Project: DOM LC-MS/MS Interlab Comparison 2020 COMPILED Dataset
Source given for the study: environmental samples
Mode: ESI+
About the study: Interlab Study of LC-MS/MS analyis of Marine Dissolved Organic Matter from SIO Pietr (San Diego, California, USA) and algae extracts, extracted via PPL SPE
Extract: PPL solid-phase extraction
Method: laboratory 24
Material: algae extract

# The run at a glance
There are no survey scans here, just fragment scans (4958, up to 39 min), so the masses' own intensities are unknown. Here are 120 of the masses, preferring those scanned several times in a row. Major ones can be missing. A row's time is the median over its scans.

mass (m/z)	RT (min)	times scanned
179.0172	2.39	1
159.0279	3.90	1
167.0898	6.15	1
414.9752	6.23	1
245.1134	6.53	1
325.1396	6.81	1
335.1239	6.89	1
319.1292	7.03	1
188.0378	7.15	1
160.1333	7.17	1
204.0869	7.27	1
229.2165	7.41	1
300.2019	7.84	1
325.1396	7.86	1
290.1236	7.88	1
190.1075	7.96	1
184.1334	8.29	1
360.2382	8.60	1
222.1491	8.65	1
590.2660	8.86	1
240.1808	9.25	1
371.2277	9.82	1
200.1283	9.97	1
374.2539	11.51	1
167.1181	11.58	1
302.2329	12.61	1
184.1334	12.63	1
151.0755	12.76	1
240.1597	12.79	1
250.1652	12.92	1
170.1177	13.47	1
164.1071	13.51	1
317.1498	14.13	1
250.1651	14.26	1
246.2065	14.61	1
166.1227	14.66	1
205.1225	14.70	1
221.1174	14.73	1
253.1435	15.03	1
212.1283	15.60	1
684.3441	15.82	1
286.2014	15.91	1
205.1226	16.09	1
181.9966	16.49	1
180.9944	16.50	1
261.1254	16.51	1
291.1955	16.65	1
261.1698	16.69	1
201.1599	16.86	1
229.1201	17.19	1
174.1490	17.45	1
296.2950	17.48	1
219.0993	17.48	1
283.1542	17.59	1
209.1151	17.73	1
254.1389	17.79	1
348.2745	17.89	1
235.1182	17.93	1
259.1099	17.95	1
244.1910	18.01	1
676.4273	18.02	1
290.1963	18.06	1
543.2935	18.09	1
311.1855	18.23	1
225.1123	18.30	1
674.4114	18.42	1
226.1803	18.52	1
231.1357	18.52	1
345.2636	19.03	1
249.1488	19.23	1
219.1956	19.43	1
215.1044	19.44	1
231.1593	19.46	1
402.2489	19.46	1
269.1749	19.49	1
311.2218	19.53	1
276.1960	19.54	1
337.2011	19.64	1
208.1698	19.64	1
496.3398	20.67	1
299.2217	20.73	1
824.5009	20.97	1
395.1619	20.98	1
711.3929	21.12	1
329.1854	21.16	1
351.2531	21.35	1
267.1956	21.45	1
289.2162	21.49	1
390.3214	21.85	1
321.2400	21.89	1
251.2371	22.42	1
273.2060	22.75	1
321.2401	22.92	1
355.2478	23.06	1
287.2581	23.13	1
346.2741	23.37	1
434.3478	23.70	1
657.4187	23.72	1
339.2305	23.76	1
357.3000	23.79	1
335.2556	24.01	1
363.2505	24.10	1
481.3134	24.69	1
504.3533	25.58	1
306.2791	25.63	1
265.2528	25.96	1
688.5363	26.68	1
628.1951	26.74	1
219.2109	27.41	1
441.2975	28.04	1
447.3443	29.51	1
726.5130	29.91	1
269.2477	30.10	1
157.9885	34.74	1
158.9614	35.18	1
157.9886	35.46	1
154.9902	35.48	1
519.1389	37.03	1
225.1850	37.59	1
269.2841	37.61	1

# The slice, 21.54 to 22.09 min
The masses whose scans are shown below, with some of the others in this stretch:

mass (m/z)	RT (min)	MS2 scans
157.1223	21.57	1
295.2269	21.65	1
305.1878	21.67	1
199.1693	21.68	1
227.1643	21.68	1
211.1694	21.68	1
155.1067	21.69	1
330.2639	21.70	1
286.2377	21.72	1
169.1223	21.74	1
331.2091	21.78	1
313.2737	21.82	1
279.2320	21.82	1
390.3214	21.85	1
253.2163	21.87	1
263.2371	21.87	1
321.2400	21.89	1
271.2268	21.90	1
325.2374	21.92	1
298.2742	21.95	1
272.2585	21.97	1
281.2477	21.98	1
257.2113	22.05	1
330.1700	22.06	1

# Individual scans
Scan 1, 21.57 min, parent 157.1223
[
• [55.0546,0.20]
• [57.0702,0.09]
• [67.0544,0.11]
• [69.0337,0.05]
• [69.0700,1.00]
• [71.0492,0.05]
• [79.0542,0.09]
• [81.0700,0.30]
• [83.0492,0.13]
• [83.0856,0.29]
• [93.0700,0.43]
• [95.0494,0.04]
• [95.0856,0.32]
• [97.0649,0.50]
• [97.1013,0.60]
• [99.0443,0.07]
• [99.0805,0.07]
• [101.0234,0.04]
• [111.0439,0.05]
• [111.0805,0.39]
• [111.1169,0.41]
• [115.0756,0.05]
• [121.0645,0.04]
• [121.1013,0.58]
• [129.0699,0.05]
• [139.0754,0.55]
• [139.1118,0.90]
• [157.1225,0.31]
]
Likely formula C9H16O2 ([M+H]+, ion C9H17O2+). Estimated probability 0.94. Likely class: Lactones.
Chance of each structure for C9H16O2 [M+H]+:
  0.03 Hept-trans-2-en-1-yl acetate, CCCCC=CCOC(C)=O
  0.03 hex-2-en-1-yl propanoate, CCCC=CCOC(=O)CC
  0.03 Delta-nonalactone, CCCCC1CCCC(=O)O1
  0.03 Allyl hexanoate, C=CCOC(=O)CCCCC
  0.88 something else
Peak assignments:
  157.1225 C9H17O2+ (precursor)
  139.1118 C9H15O+ (H2O lost)
  115.0756 C6H11O2+ (C3H6 lost)
  111.1169 C8H15+ (CH2O2 lost)
  111.0805 C7H11O+ (C2H6O lost)
  99.0805 C6H11O+ (C3H6O lost)
  99.0443 C5H7O2+ (C4H10 lost)
  97.1013 C7H13+ (C2H4O2 lost)
  97.0649 C6H9O+ (C3H8O lost)
  95.0856 C7H11+ (C2H6O2 lost)
  95.0494 C6H7O+
  93.0700 C7H9+
  83.0856 C6H11+ (C3H6O2 lost)
  83.0492 C5H7O+ (C4H10O lost)
  81.0700 C6H9+ (C3H8O2 lost)
  79.0542 C6H7+
  71.0492 C4H7O+ (C5H10O lost)
  69.0700 C5H9+ (C4H8O2 lost)
  69.0337 C4H5O+ (C5H12O lost)
  67.0544 C5H7+ (C4H10O2 lost)
  57.0702 C4H9+ (C5H8O2 lost)
  55.0546 C4H7+ (C5H10O2 lost)

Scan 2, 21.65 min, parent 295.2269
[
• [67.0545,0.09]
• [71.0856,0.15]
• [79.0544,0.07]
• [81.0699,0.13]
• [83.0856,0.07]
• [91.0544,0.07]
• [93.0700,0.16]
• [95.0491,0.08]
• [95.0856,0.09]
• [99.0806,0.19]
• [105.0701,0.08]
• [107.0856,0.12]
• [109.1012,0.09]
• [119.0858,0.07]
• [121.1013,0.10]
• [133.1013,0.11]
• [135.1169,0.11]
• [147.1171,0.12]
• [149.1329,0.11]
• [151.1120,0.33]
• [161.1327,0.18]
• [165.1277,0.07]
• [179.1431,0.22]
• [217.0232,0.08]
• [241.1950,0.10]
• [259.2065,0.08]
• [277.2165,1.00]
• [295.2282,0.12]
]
The ion is C18H31O3+. Estimated probability 1.00.
Peak assignments:
  295.2282 C18H31O3+ (precursor)
  277.2165 C18H29O2+ (H2O lost)
  259.2065 C18H27O+ (2 H2O lost)
  241.1950 C18H25+ (3 H2O lost)
  179.1431 C12H19O+ (C6H12O2 lost)
  165.1277 C11H17O+ (C7H14O2 lost)
  161.1327 C12H17+ (C6H14O3 lost)
  151.1120 C10H15O+ (C8H16O2 lost)
  149.1329 C11H17+ (C7H14O3 lost)
  147.1171 C11H15+ (C7H16O3 lost)
  135.1169 C10H15+ (C8H16O3 lost)
  133.1013 C10H13+ (C8H18O3 lost)
  119.0858 C9H11+ (C9H20O3 lost)
  109.1012 C8H13+ (C10H18O3 lost)
  107.0856 C8H11+ (C10H20O3 lost)
  105.0701 C8H9+ (C10H22O3 lost)
  99.0806 C6H11O+ (C12H20O2 lost)
  95.0856 C7H11+
  95.0491 C6H7O+
  93.0700 C7H9+
  91.0544 C7H7+
  83.0856 C6H11+
  81.0699 C6H9+
  79.0544 C6H7+
  71.0856 C5H11+
  67.0545 C5H7+

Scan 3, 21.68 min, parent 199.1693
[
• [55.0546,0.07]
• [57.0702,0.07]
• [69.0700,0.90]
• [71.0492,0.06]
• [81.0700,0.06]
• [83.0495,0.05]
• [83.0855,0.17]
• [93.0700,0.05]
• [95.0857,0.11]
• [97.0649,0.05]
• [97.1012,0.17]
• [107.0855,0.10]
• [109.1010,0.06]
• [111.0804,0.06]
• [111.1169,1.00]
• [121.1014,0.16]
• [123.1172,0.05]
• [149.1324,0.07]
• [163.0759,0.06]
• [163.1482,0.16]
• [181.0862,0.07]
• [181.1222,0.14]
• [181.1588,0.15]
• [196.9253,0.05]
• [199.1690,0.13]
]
Likely formula C12H22O2 ([M+H]+, ion C12H23O2+). Estimated probability 0.85.
Peak assignments:
  199.1690 C12H23O2+ (precursor)
  181.1588 C12H21O+ (H2O lost)
  163.1482 C12H19+ (2 H2O lost)
  149.1324 C11H17+
  123.1172 C9H15+ (C3H8O2 lost)
  111.1169 C8H15+ (C4H8O2 lost)
  111.0804 C7H11O+ (C5H12O lost)
  109.1010 C8H13+ (C4H10O2 lost)
  107.0855 C8H11+
  97.1012 C7H13+ (C5H10O2 lost)
  97.0649 C6H9O+ (C6H14O lost)
  95.0857 C7H11+ (C5H12O2 lost)
  93.0700 C7H9+
  83.0855 C6H11+ (C6H12O2 lost)
  83.0495 C5H7O+ (C7H16O lost)
  81.0700 C6H9+ (C6H14O2 lost)
  71.0492 C4H7O+ (C8H16O lost)
  69.0700 C5H9+ (C7H14O2 lost)
  57.0702 C4H9+ (C8H14O2 lost)
  55.0546 C4H7+ (C8H16O2 lost)

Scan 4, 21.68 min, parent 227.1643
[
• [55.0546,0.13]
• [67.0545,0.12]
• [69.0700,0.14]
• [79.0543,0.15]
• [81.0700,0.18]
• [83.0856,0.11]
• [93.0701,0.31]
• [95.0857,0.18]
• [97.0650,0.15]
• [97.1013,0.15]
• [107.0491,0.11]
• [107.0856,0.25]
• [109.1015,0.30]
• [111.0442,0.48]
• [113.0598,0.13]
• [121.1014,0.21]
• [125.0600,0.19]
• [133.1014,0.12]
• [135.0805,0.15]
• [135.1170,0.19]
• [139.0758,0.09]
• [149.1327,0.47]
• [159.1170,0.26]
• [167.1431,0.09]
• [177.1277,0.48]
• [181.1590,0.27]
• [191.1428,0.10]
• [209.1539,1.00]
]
The ion is C13H23O3+. Estimated probability 0.99.
Peak assignments:
  209.1539 C13H21O2+ (H2O lost)
  191.1428 C13H19O+ (2 H2O lost)
  181.1590 C12H21O+ (CH2O2 lost)
  177.1277 C12H17O+
  167.1431 C11H19O+ (C2H4O2 lost)
  159.1170 C12H15+
  149.1327 C11H17+ (C2H6O3 lost)
  139.0758 C8H11O2+ (C5H12O lost)
  135.1170 C10H15+ (C3H8O3 lost)
  133.1014 C10H13+
  125.0600 C7H9O2+ (C6H14O lost)
  113.0598 C6H9O2+ (C7H14O lost)
  111.0442 C6H7O2+ (C7H16O lost)
  109.1015 C8H13+ (C5H10O3 lost)
  107.0856 C8H11+ (C5H12O3 lost)
  107.0491 C7H7O+
  97.1013 C7H13+ (C6H10O3 lost)
  97.0650 C6H9O+ (C7H14O2 lost)
  95.0857 C7H11+ (C6H12O3 lost)
  93.0701 C7H9+ (C6H14O3 lost)
  83.0856 C6H11+ (C7H12O3 lost)
  81.0700 C6H9+ (C7H14O3 lost)
  79.0543 C6H7+ (C7H16O3 lost)
  69.0700 C5H9+ (C8H14O3 lost)
  67.0545 C5H7+ (C8H16O3 lost)
  55.0546 C4H7+ (C9H16O3 lost)

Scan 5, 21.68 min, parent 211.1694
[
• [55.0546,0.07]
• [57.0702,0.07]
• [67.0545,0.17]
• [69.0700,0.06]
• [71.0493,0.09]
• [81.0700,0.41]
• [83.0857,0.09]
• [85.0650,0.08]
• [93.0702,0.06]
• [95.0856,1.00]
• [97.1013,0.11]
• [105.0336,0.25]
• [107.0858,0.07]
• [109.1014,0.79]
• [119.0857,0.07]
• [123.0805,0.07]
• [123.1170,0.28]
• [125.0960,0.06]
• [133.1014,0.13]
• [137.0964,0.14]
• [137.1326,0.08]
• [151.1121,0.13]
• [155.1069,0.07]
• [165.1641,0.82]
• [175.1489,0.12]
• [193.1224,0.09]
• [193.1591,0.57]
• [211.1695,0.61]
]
The ion is C13H23O2+. Estimated probability 1.00.
Peak assignments:
  211.1695 C13H23O2+ (precursor)
  193.1591 C13H21O+ (H2O lost)
  175.1489 C13H19+ (2 H2O lost)
  165.1641 C12H21+ (CH2O2 lost)
  155.1069 C9H15O2+ (C4H8 lost)
  151.1121 C10H15O+ (C3H8O lost)
  137.1326 C10H17+ (C3H6O2 lost)
  137.0964 C9H13O+ (C4H10O lost)
  133.1014 C10H13+
  125.0960 C8H13O+ (C5H10O lost)
  123.1170 C9H15+ (C4H8O2 lost)
  123.0805 C8H11O+ (C5H12O lost)
  109.1014 C8H13+ (C5H10O2 lost)
  107.0858 C8H11+ (C5H12O2 lost)
  97.1013 C7H13+ (C6H10O2 lost)
  95.0856 C7H11+ (C6H12O2 lost)
  93.0702 C7H9+ (C6H14O2 lost)
  85.0650 C5H9O+ (C8H14O lost)
  83.0857 C6H11+ (C7H12O2 lost)
  81.0700 C6H9+ (C7H14O2 lost)
  71.0493 C4H7O+ (C9H16O lost)
  69.0700 C5H9+ (C8H14O2 lost)
  67.0545 C5H7+ (C8H16O2 lost)
  57.0702 C4H9+ (C9H14O2 lost)
  55.0546 C4H7+ (C9H16O2 lost)

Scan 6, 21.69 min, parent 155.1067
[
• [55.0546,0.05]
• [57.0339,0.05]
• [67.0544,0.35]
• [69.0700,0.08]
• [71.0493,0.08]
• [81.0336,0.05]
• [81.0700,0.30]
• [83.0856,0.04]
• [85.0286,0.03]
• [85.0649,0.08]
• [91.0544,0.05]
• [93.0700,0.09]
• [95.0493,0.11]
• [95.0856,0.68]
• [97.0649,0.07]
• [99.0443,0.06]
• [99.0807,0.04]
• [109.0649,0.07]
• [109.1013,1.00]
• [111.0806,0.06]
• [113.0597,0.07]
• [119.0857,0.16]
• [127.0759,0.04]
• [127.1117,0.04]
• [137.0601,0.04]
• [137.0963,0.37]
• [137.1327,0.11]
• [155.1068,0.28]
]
Likely formula C9H14O2 ([M+H]+, ion C9H15O2+). Estimated probability 0.82.
Chance of each structure for C9H14O2 [M+H]+:
  0.18 5-pent-1-enyloxolan-2-one, CCCC=CC1CCC(=O)O1
  0.82 something else
Peak assignments:
  155.1068 C9H15O2+ (precursor)
  137.0963 C9H13O+ (H2O lost)
  127.1117 C8H15O+ (CO lost)
  127.0759 C7H11O2+ (C2H4 lost)
  119.0857 C9H11+ (2 H2O lost)
  113.0597 C6H9O2+ (C3H6 lost)
  111.0806 C7H11O+ (C2H4O lost)
  109.1013 C8H13+ (CH2O2 lost)
  109.0649 C7H9O+ (C2H6O lost)
  99.0443 C5H7O2+ (C4H8 lost)
  97.0649 C6H9O+ (C3H6O lost)
  95.0856 C7H11+ (C2H4O2 lost)
  95.0493 C6H7O+ (C3H8O lost)
  93.0700 C7H9+ (C2H6O2 lost)
  91.0544 C7H7+
  85.0649 C5H9O+ (C4H6O lost)
  83.0856 C6H11+ (C3H4O2 lost)
  81.0700 C6H9+ (C3H6O2 lost)
  81.0336 C5H5O+ (C4H10O lost)
  71.0493 C4H7O+ (C5H8O lost)
  69.0700 C5H9+ (C4H6O2 lost)
  67.0544 C5H7+ (C4H8O2 lost)
  57.0339 C3H5O+ (C6H10O lost)
  55.0546 C4H7+ (C5H8O2 lost)

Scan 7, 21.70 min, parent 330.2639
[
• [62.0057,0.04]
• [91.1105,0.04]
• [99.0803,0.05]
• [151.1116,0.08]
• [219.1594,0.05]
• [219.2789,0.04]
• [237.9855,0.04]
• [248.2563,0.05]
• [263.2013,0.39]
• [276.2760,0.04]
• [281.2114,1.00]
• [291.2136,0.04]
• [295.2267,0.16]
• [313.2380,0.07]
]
The ion is C18H36NO4+. Estimated probability 1.00.
Peak assignments:
  313.2380 C18H33O4+ (NH3 lost)
  295.2267 C18H31O3+ (H2O + NH3 lost)
  281.2114 C17H29O3+
  263.2013 C17H27O2+
  219.1594 C11H23O4+ (C7H13N lost)
  151.1116 C10H15O+
  99.0803 C6H11O+

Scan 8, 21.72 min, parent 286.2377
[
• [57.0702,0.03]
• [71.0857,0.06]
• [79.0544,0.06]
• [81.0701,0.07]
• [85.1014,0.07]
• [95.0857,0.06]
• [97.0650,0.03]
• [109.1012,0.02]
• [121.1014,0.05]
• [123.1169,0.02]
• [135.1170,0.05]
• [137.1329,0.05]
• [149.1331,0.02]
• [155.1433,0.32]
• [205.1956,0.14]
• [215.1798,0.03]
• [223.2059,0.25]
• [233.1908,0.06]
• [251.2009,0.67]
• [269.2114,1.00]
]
The ion is C16H32NO3+. Estimated probability 1.00.
Peak assignments:
  269.2114 C16H29O3+ (NH3 lost)
  251.2009 C16H27O2+ (H2O + NH3 lost)
  233.1908 C16H25O+ (2 H2O + NH3 lost)
  223.2059 C15H27O+ (CH5NO2 lost)
  205.1956 C15H25+
  155.1433 C10H19O+ (C6H13NO2 lost)
  137.1329 C10H17+ (C6H15NO3 lost)
  135.1170 C10H15+
  95.0857 C7H11+ (C9H21NO3 lost)
  85.1014 C6H13+
  81.0701 C6H9+
  79.0544 C6H7+
  71.0857 C5H11+

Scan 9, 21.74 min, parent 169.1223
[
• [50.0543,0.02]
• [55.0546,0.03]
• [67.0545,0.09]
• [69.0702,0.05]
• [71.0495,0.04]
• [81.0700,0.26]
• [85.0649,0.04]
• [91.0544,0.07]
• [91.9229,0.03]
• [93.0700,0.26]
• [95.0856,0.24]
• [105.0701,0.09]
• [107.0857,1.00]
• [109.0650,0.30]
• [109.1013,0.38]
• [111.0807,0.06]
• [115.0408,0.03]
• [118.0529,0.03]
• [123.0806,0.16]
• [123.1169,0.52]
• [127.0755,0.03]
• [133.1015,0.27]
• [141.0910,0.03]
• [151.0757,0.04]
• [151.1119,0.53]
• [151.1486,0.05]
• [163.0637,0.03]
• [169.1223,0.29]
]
Likely formula C10H16O2 ([M+H]+, ion C10H17O2+). Estimated probability 0.96.
Peak assignments:
  169.1223 C10H17O2+ (precursor)
  151.1119 C10H15O+ (H2O lost)
  133.1015 C10H13+ (2 H2O lost)
  123.1169 C9H15+ (CH2O2 lost)
  123.0806 C8H11O+ (C2H6O lost)
  111.0807 C7H11O+ (C3H6O lost)
  109.1013 C8H13+ (C2H4O2 lost)
  109.0650 C7H9O+ (C3H8O lost)
  107.0857 C8H11+ (C2H6O2 lost)
  105.0701 C8H9+
  95.0856 C7H11+ (C3H6O2 lost)
  93.0700 C7H9+ (C3H8O2 lost)
  91.0544 C7H7+
  81.0700 C6H9+ (C4H8O2 lost)
  69.0702 C5H9+ (C5H8O2 lost)
  67.0545 C5H7+ (C5H10O2 lost)

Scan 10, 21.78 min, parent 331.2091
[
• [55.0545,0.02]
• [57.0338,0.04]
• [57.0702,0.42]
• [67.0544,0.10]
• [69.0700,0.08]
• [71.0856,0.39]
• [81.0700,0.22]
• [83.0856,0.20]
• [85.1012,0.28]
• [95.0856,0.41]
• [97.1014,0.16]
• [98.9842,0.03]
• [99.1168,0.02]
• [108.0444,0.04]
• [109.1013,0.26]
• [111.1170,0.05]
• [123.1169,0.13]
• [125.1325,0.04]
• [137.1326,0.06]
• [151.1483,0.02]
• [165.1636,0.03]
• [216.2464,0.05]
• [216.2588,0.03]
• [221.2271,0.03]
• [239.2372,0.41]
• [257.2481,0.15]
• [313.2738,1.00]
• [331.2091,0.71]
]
Fragments with one fitting formula: 137.1326 C10H17+, 123.1169 C9H15+, 111.1170 C8H15+, 109.1013 C8H13+, 97.1014 C7H13+, 95.0856 C7H11+, 85.1012 C6H13+, 83.0856 C6H11+, 81.0700 C6H9+, 71.0856 C5H11+, 69.0700 C5H9+, 67.0544 C5H7+, 57.0702 C4H9+.

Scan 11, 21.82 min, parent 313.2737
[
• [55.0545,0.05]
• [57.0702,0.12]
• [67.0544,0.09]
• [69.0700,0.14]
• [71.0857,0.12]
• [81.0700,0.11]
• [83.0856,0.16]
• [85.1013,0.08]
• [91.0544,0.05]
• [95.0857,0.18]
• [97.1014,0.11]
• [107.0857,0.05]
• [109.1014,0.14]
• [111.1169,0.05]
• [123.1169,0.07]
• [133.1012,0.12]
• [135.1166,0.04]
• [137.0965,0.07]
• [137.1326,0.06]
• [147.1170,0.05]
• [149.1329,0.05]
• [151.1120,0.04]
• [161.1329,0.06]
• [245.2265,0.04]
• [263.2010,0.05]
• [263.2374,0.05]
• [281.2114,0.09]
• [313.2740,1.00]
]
The ion is C19H37O3+. Estimated probability 1.00. Likely class: Fatty Acyls.
Peak assignments:
  313.2740 C19H37O3+ (precursor)
  263.2374 C18H31O+
  245.2265 C18H29+
  161.1329 C12H17+
  151.1120 C10H15O+
  149.1329 C11H17+
  147.1170 C11H15+
  137.1326 C10H17+ (C9H20O3 lost)
  137.0965 C9H13O+
  135.1166 C10H15+
  133.1012 C10H13+
  123.1169 C9H15+ (C10H22O3 lost)
  111.1169 C8H15+
  109.1014 C8H13+
  107.0857 C8H11+
  97.1014 C7H13+
  95.0857 C7H11+
  91.0544 C7H7+
  85.1013 C6H13+
  83.0856 C6H11+
  81.0700 C6H9+
  71.0857 C5H11+
  69.0700 C5H9+
  67.0544 C5H7+
  57.0702 C4H9+
  55.0545 C4H7+

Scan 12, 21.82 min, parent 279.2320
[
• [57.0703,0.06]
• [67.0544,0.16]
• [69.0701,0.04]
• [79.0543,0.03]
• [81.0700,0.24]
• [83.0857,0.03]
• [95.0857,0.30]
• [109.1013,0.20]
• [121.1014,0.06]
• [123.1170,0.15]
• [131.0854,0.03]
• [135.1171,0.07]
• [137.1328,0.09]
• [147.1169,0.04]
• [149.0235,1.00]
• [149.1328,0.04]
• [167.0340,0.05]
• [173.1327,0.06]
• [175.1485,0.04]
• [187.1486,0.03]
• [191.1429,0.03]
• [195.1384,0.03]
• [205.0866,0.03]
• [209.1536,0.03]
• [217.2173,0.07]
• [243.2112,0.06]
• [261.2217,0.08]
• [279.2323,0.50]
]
The ion is C18H31O2+. Estimated probability 1.00. Likely class: Fatty Acyls.
Peak assignments:
  279.2323 C18H31O2+ (precursor)
  261.2217 C18H29O+ (H2O lost)
  243.2112 C18H27+ (2 H2O lost)
  175.1485 C13H19+ (C5H12O2 lost)
  149.1328 C11H17+ (C7H14O2 lost)
  137.1328 C10H17+ (C8H14O2 lost)
  135.1171 C10H15+ (C8H16O2 lost)
  123.1170 C9H15+ (C9H16O2 lost)
  109.1013 C8H13+ (C10H18O2 lost)
  95.0857 C7H11+ (C11H20O2 lost)
  81.0700 C6H9+ (C12H22O2 lost)
  67.0544 C5H7+
  57.0703 C4H9+

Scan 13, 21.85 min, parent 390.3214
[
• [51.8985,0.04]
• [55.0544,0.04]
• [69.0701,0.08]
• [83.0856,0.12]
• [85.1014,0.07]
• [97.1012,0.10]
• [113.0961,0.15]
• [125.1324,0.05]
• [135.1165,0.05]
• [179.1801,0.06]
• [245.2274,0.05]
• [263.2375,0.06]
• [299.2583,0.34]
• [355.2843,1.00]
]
The ion is C21H44NO5+. Estimated probability 0.99.
Peak assignments:
  355.2843 C21H39O4+ (H2O + NH3 lost)
  299.2583 C18H35O3+ (C3H9NO2 lost)
  263.2375 C18H31O+
  245.2274 C18H29+
  179.1801 C13H23+
  135.1165 C10H15+
  125.1324 C9H17+
  113.0961 C7H13O+
  97.1012 C7H13+
  85.1014 C6H13+
  83.0856 C6H11+
  69.0701 C5H9+

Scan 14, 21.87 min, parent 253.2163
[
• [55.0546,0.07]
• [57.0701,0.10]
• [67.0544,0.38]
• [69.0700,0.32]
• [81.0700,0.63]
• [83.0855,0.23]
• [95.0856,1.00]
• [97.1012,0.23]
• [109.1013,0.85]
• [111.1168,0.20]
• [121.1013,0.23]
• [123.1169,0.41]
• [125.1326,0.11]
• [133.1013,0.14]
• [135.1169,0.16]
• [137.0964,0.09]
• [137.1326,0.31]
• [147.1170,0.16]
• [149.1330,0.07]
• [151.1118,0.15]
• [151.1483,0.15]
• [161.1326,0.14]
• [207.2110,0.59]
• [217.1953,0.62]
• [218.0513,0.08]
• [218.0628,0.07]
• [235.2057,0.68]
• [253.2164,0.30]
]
The ion is C16H29O2+. Estimated probability 1.00.
Peak assignments:
  253.2164 C16H29O2+ (precursor)
  235.2057 C16H27O+ (H2O lost)
  217.1953 C16H25+ (2 H2O lost)
  207.2110 C15H27+ (CH2O2 lost)
  151.1483 C11H19+ (C5H10O2 lost)
  151.1118 C10H15O+ (C6H14O lost)
  149.1330 C11H17+ (C5H12O2 lost)
  137.1326 C10H17+ (C6H12O2 lost)
  137.0964 C9H13O+ (C7H16O lost)
  135.1169 C10H15+ (C6H14O2 lost)
  133.1013 C10H13+
  125.1326 C9H17+ (C7H12O2 lost)
  123.1169 C9H15+ (C7H14O2 lost)
  111.1168 C8H15+ (C8H14O2 lost)
  109.1013 C8H13+ (C8H16O2 lost)
  97.1012 C7H13+ (C9H16O2 lost)
  95.0856 C7H11+ (C9H18O2 lost)
  83.0855 C6H11+ (C10H18O2 lost)
  81.0700 C6H9+ (C10H20O2 lost)
  69.0700 C5H9+ (C11H20O2 lost)
  67.0544 C5H7+ (C11H22O2 lost)
  57.0701 C4H9+ (C12H20O2 lost)
  55.0546 C4H7+ (C12H22O2 lost)

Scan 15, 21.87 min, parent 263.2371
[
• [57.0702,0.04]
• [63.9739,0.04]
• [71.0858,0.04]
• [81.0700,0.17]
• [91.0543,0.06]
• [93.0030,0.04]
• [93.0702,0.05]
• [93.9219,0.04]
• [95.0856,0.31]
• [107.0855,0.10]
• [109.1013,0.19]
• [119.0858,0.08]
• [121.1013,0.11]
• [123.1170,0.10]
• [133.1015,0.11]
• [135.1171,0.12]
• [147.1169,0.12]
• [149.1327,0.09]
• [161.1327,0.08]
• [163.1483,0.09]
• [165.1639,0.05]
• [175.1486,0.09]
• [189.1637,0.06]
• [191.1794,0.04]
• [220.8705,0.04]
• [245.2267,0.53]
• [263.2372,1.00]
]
The ion is C18H31O+. Estimated probability 1.00. Likely class: Fatty Acyls. May be an in-source fragment.
Peak assignments:
  263.2372 C18H31O+ (precursor)
  245.2267 C18H29+ (H2O lost)
  191.1794 C14H23+ (C4H8O lost)
  189.1637 C14H21+ (C4H10O lost)
  175.1486 C13H19+ (C5H12O lost)
  165.1639 C12H21+ (C6H10O lost)
  163.1483 C12H19+ (C6H12O lost)
  161.1327 C12H17+ (C6H14O lost)
  149.1327 C11H17+ (C7H14O lost)
  147.1169 C11H15+ (C7H16O lost)
  135.1171 C10H15+ (C8H16O lost)
  133.1015 C10H13+ (C8H18O lost)
  123.1170 C9H15+ (C9H16O lost)
  119.0858 C9H11+ (C9H20O lost)
  109.1013 C8H13+ (C10H18O lost)
  107.0855 C8H11+ (C10H20O lost)
  95.0856 C7H11+ (C11H20O lost)
  93.0702 C7H9+ (C11H22O lost)
  91.0543 C7H7+ (C11H24O lost)
  81.0700 C6H9+ (C12H22O lost)
  71.0858 C5H11+ (C13H20O lost)
  57.0702 C4H9+

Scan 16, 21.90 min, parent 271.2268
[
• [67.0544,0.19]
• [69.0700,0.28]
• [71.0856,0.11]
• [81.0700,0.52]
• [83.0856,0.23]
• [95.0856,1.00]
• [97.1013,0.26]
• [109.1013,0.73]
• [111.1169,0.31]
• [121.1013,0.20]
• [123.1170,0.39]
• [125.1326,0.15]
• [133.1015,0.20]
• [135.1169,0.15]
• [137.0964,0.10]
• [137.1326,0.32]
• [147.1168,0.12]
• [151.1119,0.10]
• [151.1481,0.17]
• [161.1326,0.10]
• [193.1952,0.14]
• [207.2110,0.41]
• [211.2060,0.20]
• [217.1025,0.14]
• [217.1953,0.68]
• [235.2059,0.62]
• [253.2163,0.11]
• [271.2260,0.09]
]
Level 3: related to the [M+H]+ ion of Neodihydroprotolichesterinic acid, CC1C(=O)OC(CCCCCCCCCC(C)(C)C)C1C(=O)O, with -C3H4O (-56.0262 Da). That gives C16H30O3 ([M+H]+). The link is tentative.
Peak assignments:
  271.2260 C16H31O3+ (precursor)
  253.2163 C16H29O2+ (H2O lost)
  235.2059 C16H27O+ (2 H2O lost)
  217.1953 C16H25+ (3 H2O lost)
  207.2110 C15H27+ (CH2O2 + H2O lost)
  151.1481 C11H19+ (C5H12O3 lost)
  147.1168 C11H15+
  137.1326 C10H17+ (C6H14O3 lost)
  137.0964 C9H13O+
  135.1169 C10H15+
  133.1015 C10H13+
  123.1170 C9H15+ (C7H16O3 lost)
  111.1169 C8H15+ (C8H16O3 lost)
  109.1013 C8H13+ (C8H18O3 lost)
  97.1013 C7H13+ (C9H18O3 lost)
  95.0856 C7H11+ (C9H20O3 lost)
  83.0856 C6H11+ (C10H20O3 lost)
  81.0700 C6H9+ (C10H22O3 lost)
  71.0856 C5H11+
  69.0700 C5H9+
  67.0544 C5H7+

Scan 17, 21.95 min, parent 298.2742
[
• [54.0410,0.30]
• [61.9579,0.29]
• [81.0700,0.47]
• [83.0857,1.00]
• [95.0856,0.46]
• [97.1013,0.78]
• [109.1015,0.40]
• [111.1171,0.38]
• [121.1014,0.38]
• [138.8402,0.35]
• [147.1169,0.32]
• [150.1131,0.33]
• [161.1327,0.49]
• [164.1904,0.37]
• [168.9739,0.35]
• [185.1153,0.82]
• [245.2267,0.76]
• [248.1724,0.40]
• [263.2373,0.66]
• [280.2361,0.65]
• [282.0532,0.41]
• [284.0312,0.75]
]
The ion is C18H36NO2+. Estimated probability 0.91.
Peak assignments:
  263.2373 C18H31O+ (H2O + NH3 lost)
  245.2267 C18H29+ (2 H2O + NH3 lost)
  161.1327 C12H17+
  147.1169 C11H15+
  111.1171 C8H15+ (C10H21NO2 lost)
  109.1015 C8H13+ (C10H23NO2 lost)
  97.1013 C7H13+
  95.0856 C7H11+
  83.0857 C6H11+
  81.0700 C6H9+

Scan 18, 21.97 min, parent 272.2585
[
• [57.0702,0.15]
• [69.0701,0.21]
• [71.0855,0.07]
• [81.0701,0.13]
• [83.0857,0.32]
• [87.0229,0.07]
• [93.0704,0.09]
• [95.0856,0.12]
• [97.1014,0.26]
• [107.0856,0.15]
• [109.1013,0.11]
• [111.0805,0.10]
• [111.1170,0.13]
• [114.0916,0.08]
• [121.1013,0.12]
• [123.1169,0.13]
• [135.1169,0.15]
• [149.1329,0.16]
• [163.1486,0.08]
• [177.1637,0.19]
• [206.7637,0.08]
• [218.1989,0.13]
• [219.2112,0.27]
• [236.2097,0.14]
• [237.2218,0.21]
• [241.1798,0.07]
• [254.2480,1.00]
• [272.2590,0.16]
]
The ion is C16H34NO2+. Estimated probability 1.00.
Peak assignments:
  272.2590 C16H34NO2+ (precursor)
  254.2480 C16H32NO+ (H2O lost)
  237.2218 C16H29O+ (H2O + NH3 lost)
  219.2112 C16H27+ (2 H2O + NH3 lost)
  177.1637 C13H21+
  149.1329 C11H17+
  135.1169 C10H15+
  123.1169 C9H15+
  111.1170 C8H15+ (C8H19NO2 lost)
  111.0805 C7H11O+
  109.1013 C8H13+
  107.0856 C8H11+
  97.1014 C7H13+ (C9H21NO2 lost)
  95.0856 C7H11+
  93.0704 C7H9+
  83.0857 C6H11+ (C10H23NO2 lost)
  81.0701 C6H9+
  71.0855 C5H11+
  69.0701 C5H9+
  57.0702 C4H9+

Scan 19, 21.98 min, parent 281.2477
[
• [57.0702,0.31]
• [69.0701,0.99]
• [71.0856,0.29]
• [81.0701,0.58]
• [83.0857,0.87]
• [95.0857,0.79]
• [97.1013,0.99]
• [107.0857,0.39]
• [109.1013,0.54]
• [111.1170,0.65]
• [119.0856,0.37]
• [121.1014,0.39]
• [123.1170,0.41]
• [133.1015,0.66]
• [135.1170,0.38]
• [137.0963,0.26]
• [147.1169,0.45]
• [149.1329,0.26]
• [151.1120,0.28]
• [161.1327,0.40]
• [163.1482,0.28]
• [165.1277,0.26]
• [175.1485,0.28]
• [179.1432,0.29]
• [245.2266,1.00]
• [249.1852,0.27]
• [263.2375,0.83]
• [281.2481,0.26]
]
The ion is C18H33O2+. Estimated probability 1.00. Likely class: Fatty Acyls.
Peak assignments:
  281.2481 C18H33O2+ (precursor)
  263.2375 C18H31O+ (H2O lost)
  245.2266 C18H29+ (2 H2O lost)
  179.1432 C12H19O+ (C6H14O lost)
  165.1277 C11H17O+ (C7H16O lost)
  163.1482 C12H19+ (C6H14O2 lost)
  151.1120 C10H15O+ (C8H18O lost)
  149.1329 C11H17+ (C7H16O2 lost)
  147.1169 C11H15+
  137.0963 C9H13O+ (C9H20O lost)
  135.1170 C10H15+ (C8H18O2 lost)
  133.1015 C10H13+
  123.1170 C9H15+ (C9H18O2 lost)
  119.0856 C9H11+
  111.1170 C8H15+ (C10H18O2 lost)
  109.1013 C8H13+ (C10H20O2 lost)
  107.0857 C8H11+ (C10H22O2 lost)
  97.1013 C7H13+ (C11H20O2 lost)
  95.0857 C7H11+ (C11H22O2 lost)
  83.0857 C6H11+ (C12H22O2 lost)
  81.0701 C6H9+
  71.0856 C5H11+
  69.0701 C5H9+
  57.0702 C4H9+

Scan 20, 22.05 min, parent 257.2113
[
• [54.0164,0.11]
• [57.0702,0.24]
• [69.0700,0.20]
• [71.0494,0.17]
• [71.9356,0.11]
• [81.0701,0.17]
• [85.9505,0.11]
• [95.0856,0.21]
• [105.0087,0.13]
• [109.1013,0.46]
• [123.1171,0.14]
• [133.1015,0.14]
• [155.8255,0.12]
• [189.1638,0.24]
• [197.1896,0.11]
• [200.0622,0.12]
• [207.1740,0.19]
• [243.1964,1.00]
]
The ion is C15H29O3+. This scan alone may not settle the call. Estimated probability 0.98.
Peak assignments:
  243.1964 C14H27O3+ (CH2 lost)
  207.1740 C14H23O+
  197.1896 C13H25O+ (C2H4O2 lost)
  189.1638 C14H21+
  133.1015 C10H13+
  123.1171 C9H15+ (C6H14O3 lost)
  109.1013 C8H13+ (C7H16O3 lost)
  95.0856 C7H11+ (C8H18O3 lost)
  81.0701 C6H9+ (C9H20O3 lost)
  71.0494 C4H7O+ (C11H22O2 lost)
  69.0700 C5H9+ (C10H20O3 lost)
  57.0702 C4H9+

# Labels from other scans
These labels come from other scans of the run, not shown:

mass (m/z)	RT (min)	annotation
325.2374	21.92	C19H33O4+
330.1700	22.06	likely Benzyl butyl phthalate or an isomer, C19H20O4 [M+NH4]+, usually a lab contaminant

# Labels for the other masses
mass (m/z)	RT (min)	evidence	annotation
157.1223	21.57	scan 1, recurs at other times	probably C9H16O2 [M+H]+ (perhaps background, or a peak's tail)
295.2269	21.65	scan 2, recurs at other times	C18H31O3+ (perhaps background, or a peak's tail)
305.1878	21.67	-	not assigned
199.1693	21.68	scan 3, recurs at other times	probably C12H22O2 [M+H]+ (perhaps background, or a peak's tail)
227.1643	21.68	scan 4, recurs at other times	C13H23O3+ (perhaps background, or a peak's tail)
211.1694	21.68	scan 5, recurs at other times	C13H23O2+ (perhaps background, or a peak's tail)
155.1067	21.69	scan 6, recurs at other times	probably C9H14O2 [M+H]+ (perhaps background, or a peak's tail)
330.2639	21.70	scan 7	C18H36NO4+
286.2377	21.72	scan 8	C16H32NO3+
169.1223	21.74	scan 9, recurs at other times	probably C10H16O2 [M+H]+ (perhaps background, or a peak's tail)
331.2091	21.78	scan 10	not assigned
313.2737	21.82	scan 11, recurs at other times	C19H37O3+ (perhaps background, or a peak's tail)
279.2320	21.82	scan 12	C18H31O2+
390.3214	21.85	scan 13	C21H44NO5+
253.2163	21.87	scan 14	C16H29O2+
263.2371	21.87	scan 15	C18H31O+
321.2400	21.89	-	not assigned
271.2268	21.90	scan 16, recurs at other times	probably C16H30O3 [M+H]+ (perhaps background, or a peak's tail)
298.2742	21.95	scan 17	C18H36NO2+
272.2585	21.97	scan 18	C16H34NO2+
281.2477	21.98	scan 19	C18H33O2+
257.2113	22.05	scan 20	probably C15H29O3+